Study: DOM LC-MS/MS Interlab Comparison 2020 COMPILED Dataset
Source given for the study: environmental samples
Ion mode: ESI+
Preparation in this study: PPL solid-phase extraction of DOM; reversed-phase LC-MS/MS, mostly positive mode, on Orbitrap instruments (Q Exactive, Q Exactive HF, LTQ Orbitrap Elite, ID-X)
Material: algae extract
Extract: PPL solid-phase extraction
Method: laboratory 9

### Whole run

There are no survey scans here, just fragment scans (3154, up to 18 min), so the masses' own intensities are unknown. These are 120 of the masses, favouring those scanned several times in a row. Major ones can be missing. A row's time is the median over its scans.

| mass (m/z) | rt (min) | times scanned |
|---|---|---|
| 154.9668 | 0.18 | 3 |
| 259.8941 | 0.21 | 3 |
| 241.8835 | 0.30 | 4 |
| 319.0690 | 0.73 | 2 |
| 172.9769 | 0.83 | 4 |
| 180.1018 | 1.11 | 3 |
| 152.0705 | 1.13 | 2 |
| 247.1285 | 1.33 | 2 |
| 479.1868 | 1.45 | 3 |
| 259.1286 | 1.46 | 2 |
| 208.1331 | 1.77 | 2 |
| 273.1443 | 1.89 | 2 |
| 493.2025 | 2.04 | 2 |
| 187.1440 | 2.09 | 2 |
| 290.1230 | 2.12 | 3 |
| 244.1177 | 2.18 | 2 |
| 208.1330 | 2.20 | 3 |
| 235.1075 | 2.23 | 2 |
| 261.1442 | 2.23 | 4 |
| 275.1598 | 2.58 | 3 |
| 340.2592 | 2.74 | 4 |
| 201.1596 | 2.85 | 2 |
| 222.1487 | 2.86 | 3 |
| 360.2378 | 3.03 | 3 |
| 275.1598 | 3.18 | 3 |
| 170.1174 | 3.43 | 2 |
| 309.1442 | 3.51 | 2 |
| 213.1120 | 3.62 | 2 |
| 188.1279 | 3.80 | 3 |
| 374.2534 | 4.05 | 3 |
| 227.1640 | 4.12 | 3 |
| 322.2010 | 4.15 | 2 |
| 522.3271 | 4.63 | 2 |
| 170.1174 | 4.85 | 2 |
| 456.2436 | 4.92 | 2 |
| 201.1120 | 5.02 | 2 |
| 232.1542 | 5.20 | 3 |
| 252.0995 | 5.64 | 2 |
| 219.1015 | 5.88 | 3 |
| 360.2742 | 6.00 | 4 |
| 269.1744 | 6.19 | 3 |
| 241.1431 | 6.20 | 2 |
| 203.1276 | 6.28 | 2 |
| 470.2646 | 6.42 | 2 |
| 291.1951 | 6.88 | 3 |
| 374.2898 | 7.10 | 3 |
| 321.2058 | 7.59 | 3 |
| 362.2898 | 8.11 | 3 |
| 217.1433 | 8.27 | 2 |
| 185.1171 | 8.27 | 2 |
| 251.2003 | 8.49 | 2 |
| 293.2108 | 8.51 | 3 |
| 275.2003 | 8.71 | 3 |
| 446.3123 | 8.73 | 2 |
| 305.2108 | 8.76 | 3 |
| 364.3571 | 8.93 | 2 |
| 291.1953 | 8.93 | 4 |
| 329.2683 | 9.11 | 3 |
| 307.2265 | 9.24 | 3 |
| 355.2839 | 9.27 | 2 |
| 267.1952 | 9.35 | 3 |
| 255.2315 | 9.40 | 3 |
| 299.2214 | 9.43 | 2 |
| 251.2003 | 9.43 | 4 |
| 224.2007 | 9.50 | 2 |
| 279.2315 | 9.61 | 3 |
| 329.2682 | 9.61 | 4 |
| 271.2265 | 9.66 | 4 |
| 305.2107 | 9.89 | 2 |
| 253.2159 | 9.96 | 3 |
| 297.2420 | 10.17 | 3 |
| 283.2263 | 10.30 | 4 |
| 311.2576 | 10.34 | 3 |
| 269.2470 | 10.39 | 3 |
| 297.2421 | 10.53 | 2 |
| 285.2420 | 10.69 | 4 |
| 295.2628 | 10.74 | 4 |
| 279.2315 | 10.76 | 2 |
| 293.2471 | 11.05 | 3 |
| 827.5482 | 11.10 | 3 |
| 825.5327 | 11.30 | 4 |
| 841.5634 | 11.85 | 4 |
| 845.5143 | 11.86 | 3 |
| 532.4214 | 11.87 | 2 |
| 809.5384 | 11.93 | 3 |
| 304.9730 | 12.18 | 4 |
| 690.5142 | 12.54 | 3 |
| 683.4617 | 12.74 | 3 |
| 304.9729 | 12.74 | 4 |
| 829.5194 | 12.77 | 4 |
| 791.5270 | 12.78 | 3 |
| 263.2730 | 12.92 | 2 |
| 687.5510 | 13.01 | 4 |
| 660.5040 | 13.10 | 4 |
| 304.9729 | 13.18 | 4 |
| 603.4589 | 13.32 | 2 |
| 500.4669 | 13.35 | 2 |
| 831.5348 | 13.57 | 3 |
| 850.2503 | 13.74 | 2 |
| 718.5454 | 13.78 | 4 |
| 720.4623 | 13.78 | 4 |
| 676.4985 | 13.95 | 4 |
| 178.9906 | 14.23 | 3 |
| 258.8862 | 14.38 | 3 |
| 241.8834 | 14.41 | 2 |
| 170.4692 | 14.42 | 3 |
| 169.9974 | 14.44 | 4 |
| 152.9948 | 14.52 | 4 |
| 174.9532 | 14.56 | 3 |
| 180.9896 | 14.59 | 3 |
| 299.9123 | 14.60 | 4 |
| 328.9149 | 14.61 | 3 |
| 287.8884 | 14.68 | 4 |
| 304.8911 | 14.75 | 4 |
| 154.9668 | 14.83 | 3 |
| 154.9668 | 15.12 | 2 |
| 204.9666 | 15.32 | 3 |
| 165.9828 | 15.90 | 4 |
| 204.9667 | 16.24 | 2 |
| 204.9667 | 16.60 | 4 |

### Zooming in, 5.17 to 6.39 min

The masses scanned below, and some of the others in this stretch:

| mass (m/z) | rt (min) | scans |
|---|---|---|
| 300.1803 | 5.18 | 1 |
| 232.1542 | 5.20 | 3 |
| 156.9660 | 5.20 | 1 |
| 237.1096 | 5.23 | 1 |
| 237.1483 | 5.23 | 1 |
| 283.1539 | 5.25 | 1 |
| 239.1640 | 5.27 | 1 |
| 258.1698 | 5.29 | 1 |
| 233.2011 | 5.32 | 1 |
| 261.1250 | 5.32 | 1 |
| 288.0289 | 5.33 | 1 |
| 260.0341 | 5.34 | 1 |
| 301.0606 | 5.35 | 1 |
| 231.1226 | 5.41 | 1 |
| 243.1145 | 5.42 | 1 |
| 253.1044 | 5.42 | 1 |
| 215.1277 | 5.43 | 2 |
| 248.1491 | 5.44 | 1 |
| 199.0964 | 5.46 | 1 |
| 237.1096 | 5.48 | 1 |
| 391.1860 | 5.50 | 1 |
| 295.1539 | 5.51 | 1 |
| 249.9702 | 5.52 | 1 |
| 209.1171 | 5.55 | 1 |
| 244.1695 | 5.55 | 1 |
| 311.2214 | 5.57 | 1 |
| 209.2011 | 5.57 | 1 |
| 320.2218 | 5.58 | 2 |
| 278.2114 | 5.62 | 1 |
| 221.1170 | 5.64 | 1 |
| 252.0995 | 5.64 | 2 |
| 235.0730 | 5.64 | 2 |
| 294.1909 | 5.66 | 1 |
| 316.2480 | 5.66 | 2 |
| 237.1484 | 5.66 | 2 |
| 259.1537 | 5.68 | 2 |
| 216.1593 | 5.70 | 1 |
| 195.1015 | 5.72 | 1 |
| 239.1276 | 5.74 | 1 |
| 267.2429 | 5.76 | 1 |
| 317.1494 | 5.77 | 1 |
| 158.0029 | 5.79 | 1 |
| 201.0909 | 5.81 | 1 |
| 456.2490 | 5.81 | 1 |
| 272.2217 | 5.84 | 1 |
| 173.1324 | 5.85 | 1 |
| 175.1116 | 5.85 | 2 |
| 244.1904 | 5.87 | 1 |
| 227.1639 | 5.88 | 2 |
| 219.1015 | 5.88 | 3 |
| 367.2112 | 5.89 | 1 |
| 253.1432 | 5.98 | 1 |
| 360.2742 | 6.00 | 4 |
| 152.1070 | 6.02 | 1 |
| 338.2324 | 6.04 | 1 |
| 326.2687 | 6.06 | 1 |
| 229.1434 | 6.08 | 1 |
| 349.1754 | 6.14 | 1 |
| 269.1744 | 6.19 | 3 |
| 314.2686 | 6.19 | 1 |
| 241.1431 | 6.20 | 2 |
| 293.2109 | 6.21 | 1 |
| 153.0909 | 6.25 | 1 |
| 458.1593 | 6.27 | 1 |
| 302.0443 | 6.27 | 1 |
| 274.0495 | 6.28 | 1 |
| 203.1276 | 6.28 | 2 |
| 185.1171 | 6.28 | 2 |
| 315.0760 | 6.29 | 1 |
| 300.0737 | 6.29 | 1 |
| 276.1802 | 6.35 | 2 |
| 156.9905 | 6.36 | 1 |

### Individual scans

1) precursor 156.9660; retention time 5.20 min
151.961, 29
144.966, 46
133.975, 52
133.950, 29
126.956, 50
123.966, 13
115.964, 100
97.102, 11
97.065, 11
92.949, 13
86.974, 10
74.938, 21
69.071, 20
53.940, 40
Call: Reads as inorganic or metal-containing ion.

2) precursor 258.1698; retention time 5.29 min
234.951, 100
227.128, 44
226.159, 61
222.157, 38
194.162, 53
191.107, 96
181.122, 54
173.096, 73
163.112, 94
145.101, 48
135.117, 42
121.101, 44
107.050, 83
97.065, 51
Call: The ion is C13H24NO4+.
Peak assignments: 97.065: C6H9O+ (loss of C7H15NO3) | 107.050: C7H7O+ | 121.101: C9H13+ (loss of C4H11NO4) | 135.117: C10H15+ (loss of C3H9NO4) | 145.101: C11H13+ | 163.112: C11H15O+ | 173.096: C12H13O+ | 181.122: C11H17O2+ (loss of C2H7NO2) | 191.107: C12H15O2+ | 227.128: C12H19O4+ (loss of CH5N)

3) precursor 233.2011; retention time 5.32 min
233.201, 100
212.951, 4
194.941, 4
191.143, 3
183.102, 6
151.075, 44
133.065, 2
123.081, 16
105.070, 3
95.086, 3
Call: Tentative composition C15H25N2+. Another ion of the same compound would help confirm this.

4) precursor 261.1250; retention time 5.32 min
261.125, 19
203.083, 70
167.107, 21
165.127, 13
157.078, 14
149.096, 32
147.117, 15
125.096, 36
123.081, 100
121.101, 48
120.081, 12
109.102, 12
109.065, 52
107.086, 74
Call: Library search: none. Ranked ion formulas (unconfirmed): C12H22O4P+ 0.78; C13H22ClO3+ 0.11. The first would be C12H21O4P as [M+H]+. Under C12H22O4P+: peaks explained: 203.083 C9H16O3P+, 165.127 C11H17O+, 149.096 C10H13O+, 147.117 C11H15+, 125.096 C8H13O+, 123.081 C8H11O+, 121.101 C9H13+, 109.102 C8H13+, 109.065 C7H9O+, 107.086 C8H11+.

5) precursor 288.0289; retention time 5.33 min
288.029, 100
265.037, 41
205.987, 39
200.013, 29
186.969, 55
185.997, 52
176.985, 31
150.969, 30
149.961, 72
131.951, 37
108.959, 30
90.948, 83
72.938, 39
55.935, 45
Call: Reads as inorganic or metal-containing ion.

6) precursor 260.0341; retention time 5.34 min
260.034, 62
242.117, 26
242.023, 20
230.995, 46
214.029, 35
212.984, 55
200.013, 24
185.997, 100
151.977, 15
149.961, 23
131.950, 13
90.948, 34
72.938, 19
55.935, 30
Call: Likely iron adduct ion: FeC9H16O5+.

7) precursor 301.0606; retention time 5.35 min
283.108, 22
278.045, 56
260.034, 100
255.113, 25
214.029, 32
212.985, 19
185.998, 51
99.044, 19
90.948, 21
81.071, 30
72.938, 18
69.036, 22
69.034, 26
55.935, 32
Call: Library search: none. No formula scored well. Fragments with one fitting formula: 99.044 C5H7O2+.

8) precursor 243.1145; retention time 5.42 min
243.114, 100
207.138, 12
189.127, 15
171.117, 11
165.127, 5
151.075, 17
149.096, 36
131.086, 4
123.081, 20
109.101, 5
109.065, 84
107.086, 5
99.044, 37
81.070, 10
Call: Tentative composition C13H20ClO2+. This spectrum alone may not be enough to confirm it.
Peak assignments: 81.070: C6H9+ (loss of C7H11ClO2) | 99.044: C5H7O2+ (loss of C8H13Cl) | 107.086: C8H11+ (loss of C5H9ClO2) | 109.065: C7H9O+ (loss of C6H11ClO) | 109.101: C8H13+ (loss of C5H7ClO2) | 123.081: C8H11O+ (loss of C5H9ClO) | 131.086: C10H11+ | 149.096: C10H13O+ (loss of C3H7ClO) | 151.075: C9H11O2+ (loss of C4H9Cl) | 165.127: C11H17O+ (loss of C2H3ClO) | 171.117: C13H15+ | 189.127: C13H17O+ | 207.138: C13H19O2+ (loss of HCl) | 243.114: C13H20ClO2+ precursor

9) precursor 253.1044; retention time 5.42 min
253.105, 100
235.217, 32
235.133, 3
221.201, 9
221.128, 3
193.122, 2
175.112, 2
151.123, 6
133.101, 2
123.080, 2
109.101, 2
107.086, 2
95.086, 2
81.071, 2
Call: The ion is C11H18NaO5+. Another ion of the same compound would help confirm this.

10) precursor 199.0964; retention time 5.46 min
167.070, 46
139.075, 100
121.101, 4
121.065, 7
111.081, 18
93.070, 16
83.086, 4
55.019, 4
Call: Ion C10H15O4+, likely [M+H]+ of C10H14O4; structure open.
Peak assignments: 55.019: C3H3O+ (loss of C7H12O3) | 83.086: C6H11+ (loss of C4H4O4) | 93.070: C7H9+ (loss of C3H6O4) | 111.081: C7H11O+ (loss of C3H4O3) | 121.065: C8H9O+ (loss of C2H6O3) | 121.101: C9H13+ (loss of CH2O4) | 139.075: C8H11O2+ (loss of C2H4O2) | 167.070: C9H11O3+ (loss of CH4O)

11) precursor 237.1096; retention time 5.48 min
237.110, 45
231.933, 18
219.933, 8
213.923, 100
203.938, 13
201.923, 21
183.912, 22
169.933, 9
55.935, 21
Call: The ion is C11H18NaO4+. Another ion of the same compound would help confirm this. Some main peaks are unassigned, so the spectrum may be mixed.

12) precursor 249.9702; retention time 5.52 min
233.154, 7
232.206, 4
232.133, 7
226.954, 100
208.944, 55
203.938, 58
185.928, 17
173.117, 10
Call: Reads as inorganic or metal-containing ion.

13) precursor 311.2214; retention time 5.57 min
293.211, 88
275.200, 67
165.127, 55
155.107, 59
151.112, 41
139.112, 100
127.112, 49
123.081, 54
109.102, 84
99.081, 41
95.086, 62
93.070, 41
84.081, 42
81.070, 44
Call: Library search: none. No formula scored well. Mass differences fit H2O to 293.211, 2 H2O to 275.200. Fragments with one fitting formula: 165.127 C11H17O+, 155.107 C9H15O2+, 151.112 C10H15O+, 139.112 C9H15O+, 127.112 C8H15O+, 123.081 C8H11O+, 109.102 C8H13+, 99.081 C6H11O+, 95.086 C7H11+, 93.070 C7H9+, 84.081 C5H10N+, 81.070 C6H9+. Possible markers: 84.081 (lysine or pipecolate immonium).

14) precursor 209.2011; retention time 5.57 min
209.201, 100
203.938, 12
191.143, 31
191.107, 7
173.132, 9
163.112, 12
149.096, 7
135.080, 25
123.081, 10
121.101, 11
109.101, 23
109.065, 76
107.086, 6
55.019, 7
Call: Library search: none. No formula scored well. Fragments with one fitting formula: 121.101 C9H13+, 109.101 C8H13+, 107.086 C8H11+.

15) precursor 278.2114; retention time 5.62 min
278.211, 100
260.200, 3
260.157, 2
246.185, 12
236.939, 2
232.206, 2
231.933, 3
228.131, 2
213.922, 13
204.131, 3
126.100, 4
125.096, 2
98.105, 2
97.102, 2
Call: Tentative composition C17H28NO2+.

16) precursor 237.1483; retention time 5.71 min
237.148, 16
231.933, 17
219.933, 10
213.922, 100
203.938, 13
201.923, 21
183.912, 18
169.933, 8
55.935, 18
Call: The ion is C14H21O3+. A better scan would help confirm this. Some main peaks are unassigned, so the spectrum may be mixed.

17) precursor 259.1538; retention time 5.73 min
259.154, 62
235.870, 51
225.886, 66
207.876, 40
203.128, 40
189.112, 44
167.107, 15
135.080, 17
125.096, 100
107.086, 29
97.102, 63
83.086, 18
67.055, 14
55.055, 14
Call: Ion C13H23O5+, likely [M+H]+ of C13H22O5; structure open.
Peak assignments: 55.055: C4H7+ | 67.055: C5H7+ (loss of C8H16O5) | 83.086: C6H11+ (loss of C7H12O5) | 97.102: C7H13+ (loss of C6H10O5) | 107.086: C8H11+ (loss of C5H12O5) | 125.096: C8H13O+ (loss of C5H10O4) | 135.080: C9H11O+ | 167.107: C10H15O2+ (loss of C3H8O3) | 189.112: C9H17O4+ (loss of C4H6O) | 203.128: C10H19O4+ (loss of C3H4O) | 259.154: C13H23O5+ precursor

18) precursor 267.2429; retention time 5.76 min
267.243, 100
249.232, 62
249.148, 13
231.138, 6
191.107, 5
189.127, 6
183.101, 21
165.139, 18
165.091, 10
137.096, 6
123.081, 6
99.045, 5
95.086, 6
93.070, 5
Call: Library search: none. No formula scored well. Mass differences fit H2O to 249.232. Fragments with one fitting formula: 165.139 C10H17N2+, 137.096 C9H13O+, 123.081 C8H11O+, 95.086 C7H11+, 93.070 C7H9+.

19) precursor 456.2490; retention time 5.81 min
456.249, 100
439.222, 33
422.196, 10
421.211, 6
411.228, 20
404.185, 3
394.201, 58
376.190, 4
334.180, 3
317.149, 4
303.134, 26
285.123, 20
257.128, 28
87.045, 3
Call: The ion is C25H34N3O5+.
Peak assignments: 87.045: C4H7O2+ | 257.128: C15H17N2O2+ (loss of C10H17NO3) | 285.123: C16H17N2O3+ (loss of C9H17NO2) | 303.134: C16H19N2O4+ (loss of C9H15NO) | 394.201: C24H28NO4+ (loss of CH6N2O) | 411.228: C24H31N2O4+ (loss of CH3NO) | 439.222: C25H31N2O5+ (loss of NH3) | 456.249: C25H34N3O5+ precursor

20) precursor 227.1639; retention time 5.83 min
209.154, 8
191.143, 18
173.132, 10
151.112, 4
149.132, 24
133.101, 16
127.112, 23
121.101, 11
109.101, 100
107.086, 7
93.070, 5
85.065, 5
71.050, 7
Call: Ion C13H23O3+, likely [M+H]+ of C13H22O3; structure open.
Peak assignments: 71.050: C4H7O+ (loss of C9H16O2) | 85.065: C5H9O+ (loss of C8H14O2) | 93.070: C7H9+ (loss of C6H14O3) | 107.086: C8H11+ (loss of C5H12O3) | 109.101: C8H13+ (loss of C5H10O3) | 121.101: C9H13+ (loss of C4H10O3) | 127.112: C8H15O+ (loss of C5H8O2) | 133.101: C10H13+ | 149.132: C11H17+ (loss of C2H6O3) | 151.112: C10H15O+ (loss of C3H8O2) | 173.132: C13H17+ (loss of 3 H2O) | 191.143: C13H19O+ (loss of 2 H2O) | 209.154: C13H21O2+ (loss of H2O)

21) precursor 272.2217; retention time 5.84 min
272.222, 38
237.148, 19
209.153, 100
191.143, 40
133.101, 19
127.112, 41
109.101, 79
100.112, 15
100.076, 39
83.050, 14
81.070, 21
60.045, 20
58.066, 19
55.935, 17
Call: The ion is C15H30NO3+.
Peak assignments: 58.066: C3H8N+ | 60.045: C2H6NO+ | 81.070: C6H9+ (loss of C9H21NO3) | 83.050: C5H7O+ (loss of C10H23NO2) | 100.076: C5H10NO+ (loss of C10H20O2) | 100.112: C6H14N+ (loss of C9H16O3) | 109.101: C8H13+ (loss of C7H17NO3) | 127.112: C8H15O+ (loss of C7H15NO2) | 133.101: C10H13+ | 191.143: C13H19O+ | 209.153: C13H21O2+ | 272.222: C15H30NO3+ precursor

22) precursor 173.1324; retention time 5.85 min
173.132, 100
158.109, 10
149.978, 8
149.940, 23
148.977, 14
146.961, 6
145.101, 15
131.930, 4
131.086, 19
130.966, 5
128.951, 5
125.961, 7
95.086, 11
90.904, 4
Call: Tentative composition C13H17+.

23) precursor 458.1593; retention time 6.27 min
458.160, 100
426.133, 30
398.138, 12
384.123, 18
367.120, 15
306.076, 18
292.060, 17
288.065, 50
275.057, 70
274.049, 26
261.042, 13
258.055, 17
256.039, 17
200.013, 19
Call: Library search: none. No formula scored well. Mass differences fit CH4O to 426.133, C2H4O2 to 398.138.

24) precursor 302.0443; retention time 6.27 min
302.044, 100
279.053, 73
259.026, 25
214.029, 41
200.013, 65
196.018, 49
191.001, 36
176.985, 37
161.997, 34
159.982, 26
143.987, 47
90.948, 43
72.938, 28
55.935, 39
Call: Likely iron adduct ion: FeC11H18O6+.

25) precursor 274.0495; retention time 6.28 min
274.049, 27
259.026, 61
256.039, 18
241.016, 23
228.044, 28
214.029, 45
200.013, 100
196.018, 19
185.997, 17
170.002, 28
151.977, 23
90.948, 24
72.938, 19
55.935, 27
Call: Likely iron adduct ion: FeC10H18O5+.

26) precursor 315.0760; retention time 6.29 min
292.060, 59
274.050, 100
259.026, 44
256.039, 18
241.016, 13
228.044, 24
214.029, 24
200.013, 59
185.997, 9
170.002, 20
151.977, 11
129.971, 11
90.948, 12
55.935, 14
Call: Likely iron adduct ion: FeC12H21NO5+.

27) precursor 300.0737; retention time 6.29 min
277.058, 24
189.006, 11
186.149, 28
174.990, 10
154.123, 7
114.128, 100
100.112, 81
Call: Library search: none. No formula scored well. Fragments with one fitting formula: 114.128 C7H16N+, 100.112 C6H14N+.

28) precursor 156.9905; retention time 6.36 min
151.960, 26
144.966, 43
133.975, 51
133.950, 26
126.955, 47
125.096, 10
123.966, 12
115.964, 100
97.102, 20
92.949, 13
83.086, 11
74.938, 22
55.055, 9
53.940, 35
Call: Reads as inorganic or metal-containing ion.

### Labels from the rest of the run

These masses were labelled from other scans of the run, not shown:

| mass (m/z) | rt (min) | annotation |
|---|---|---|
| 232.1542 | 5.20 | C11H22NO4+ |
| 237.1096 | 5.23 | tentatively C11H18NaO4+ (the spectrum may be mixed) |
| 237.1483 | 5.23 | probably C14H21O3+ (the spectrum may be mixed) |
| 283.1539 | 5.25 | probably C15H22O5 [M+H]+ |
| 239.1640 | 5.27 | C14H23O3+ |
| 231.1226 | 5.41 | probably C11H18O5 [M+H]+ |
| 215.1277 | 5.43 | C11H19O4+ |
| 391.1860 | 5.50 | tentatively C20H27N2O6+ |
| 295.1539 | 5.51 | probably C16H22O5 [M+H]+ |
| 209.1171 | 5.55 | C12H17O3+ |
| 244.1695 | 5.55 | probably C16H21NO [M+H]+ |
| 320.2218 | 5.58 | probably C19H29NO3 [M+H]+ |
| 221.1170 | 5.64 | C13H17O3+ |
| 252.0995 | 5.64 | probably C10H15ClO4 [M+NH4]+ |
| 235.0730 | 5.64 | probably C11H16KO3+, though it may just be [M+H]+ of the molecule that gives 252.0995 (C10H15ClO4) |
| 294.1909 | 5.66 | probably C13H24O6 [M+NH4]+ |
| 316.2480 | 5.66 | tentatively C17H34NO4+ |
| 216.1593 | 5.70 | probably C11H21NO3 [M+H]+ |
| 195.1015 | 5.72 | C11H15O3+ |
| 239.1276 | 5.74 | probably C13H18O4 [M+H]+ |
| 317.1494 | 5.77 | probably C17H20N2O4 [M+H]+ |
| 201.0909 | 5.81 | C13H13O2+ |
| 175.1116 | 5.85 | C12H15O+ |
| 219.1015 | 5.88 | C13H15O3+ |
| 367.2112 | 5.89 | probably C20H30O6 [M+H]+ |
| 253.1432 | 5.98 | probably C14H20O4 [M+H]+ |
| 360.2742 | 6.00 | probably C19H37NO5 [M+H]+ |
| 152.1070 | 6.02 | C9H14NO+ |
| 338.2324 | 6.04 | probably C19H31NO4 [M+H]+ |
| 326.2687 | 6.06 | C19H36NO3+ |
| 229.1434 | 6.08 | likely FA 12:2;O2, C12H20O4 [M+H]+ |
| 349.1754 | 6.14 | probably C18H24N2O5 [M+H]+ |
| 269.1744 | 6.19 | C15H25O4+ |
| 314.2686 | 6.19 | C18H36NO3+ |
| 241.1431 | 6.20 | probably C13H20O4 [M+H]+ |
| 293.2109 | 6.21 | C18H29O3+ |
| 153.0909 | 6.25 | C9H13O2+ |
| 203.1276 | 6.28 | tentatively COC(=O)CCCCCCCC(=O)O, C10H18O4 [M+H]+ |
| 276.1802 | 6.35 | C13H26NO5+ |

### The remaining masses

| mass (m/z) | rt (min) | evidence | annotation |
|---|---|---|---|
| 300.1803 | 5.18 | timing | probably [M+NH4]+ of the molecule that gives 283.1539 (C15H22O5) |
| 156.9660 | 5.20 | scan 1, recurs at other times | probably an inorganic or metal-containing ion (perhaps background, or a peak's tail) |
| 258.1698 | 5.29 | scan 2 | C13H24NO4+ |
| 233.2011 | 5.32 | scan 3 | tentatively C15H25N2+ |
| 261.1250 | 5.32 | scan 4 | unknown |
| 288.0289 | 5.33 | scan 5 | probably an inorganic or metal-containing ion |
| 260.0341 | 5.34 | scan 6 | probably an iron adduct ion |
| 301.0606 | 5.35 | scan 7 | unknown |
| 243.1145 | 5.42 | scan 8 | tentatively C13H20ClO2+ |
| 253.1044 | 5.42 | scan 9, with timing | probably [M+Na]+ of the molecule that gives 231.1226 (C11H18O5) |
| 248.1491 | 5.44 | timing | probably [M+NH4]+ of the molecule that gives 231.1226 (C11H18O5) |
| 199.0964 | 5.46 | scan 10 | probably C10H14O4 [M+H]+ |
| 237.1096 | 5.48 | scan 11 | probably C11H18NaO4+ (the spectrum may be mixed) |
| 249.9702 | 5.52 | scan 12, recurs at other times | probably an inorganic or metal-containing ion (perhaps background, or a peak's tail) |
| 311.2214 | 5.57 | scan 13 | unknown |
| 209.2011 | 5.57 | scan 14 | unknown |
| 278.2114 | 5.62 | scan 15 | tentatively C17H28NO2+ |
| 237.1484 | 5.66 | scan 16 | probably C14H21O3+ (the spectrum may be mixed) |
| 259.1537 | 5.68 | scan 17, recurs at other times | probably C13H22O5 [M+H]+ (perhaps background, or a peak's tail) |
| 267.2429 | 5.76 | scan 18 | unknown |
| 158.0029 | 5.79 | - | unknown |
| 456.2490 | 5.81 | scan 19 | C25H34N3O5+ |
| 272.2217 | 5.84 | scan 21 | C15H30NO3+ |
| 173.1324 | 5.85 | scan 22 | tentatively C13H17+ |
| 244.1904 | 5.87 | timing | probably [M+NH4]+ of the molecule that gives 227.1639 (C13H22O3) |
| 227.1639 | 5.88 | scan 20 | probably C13H22O3 [M+H]+ |
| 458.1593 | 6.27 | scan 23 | unknown |
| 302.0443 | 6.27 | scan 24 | probably an iron adduct ion |
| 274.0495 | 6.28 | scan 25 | probably an iron adduct ion |
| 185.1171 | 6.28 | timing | probably [M+H-H2O]+ of the molecule that gives 203.1276 (tentatively COC(=O)CCCCCCCC(=O)O) |
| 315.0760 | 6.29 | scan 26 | probably an iron adduct ion |
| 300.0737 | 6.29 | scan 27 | unknown |
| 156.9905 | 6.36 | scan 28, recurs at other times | probably an inorganic or metal-containing ion (perhaps background, or a peak's tail) |

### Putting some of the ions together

- At 5.25 min, 2 masses probably come from one molecule, C15H22O5: 283.1539 [M+H]+ and 300.1803 [M+NH4]+.
- At 5.41 min, 3 masses probably come from one molecule, C11H18O5: 231.1226 [M+H]+, 253.1044 [M+Na]+ and 248.1491 [M+NH4]+.
- At 5.88 min, 2 masses probably come from one molecule, C13H22O3: 227.1639 [M+H]+ and 244.1904 [M+NH4]+.
- At 6.28 min, 2 masses probably come from one molecule, tentatively COC(=O)CCCCCCCC(=O)O (C10H18O4): 203.1276 [M+H]+ and 185.1171 [M+H-H2O]+.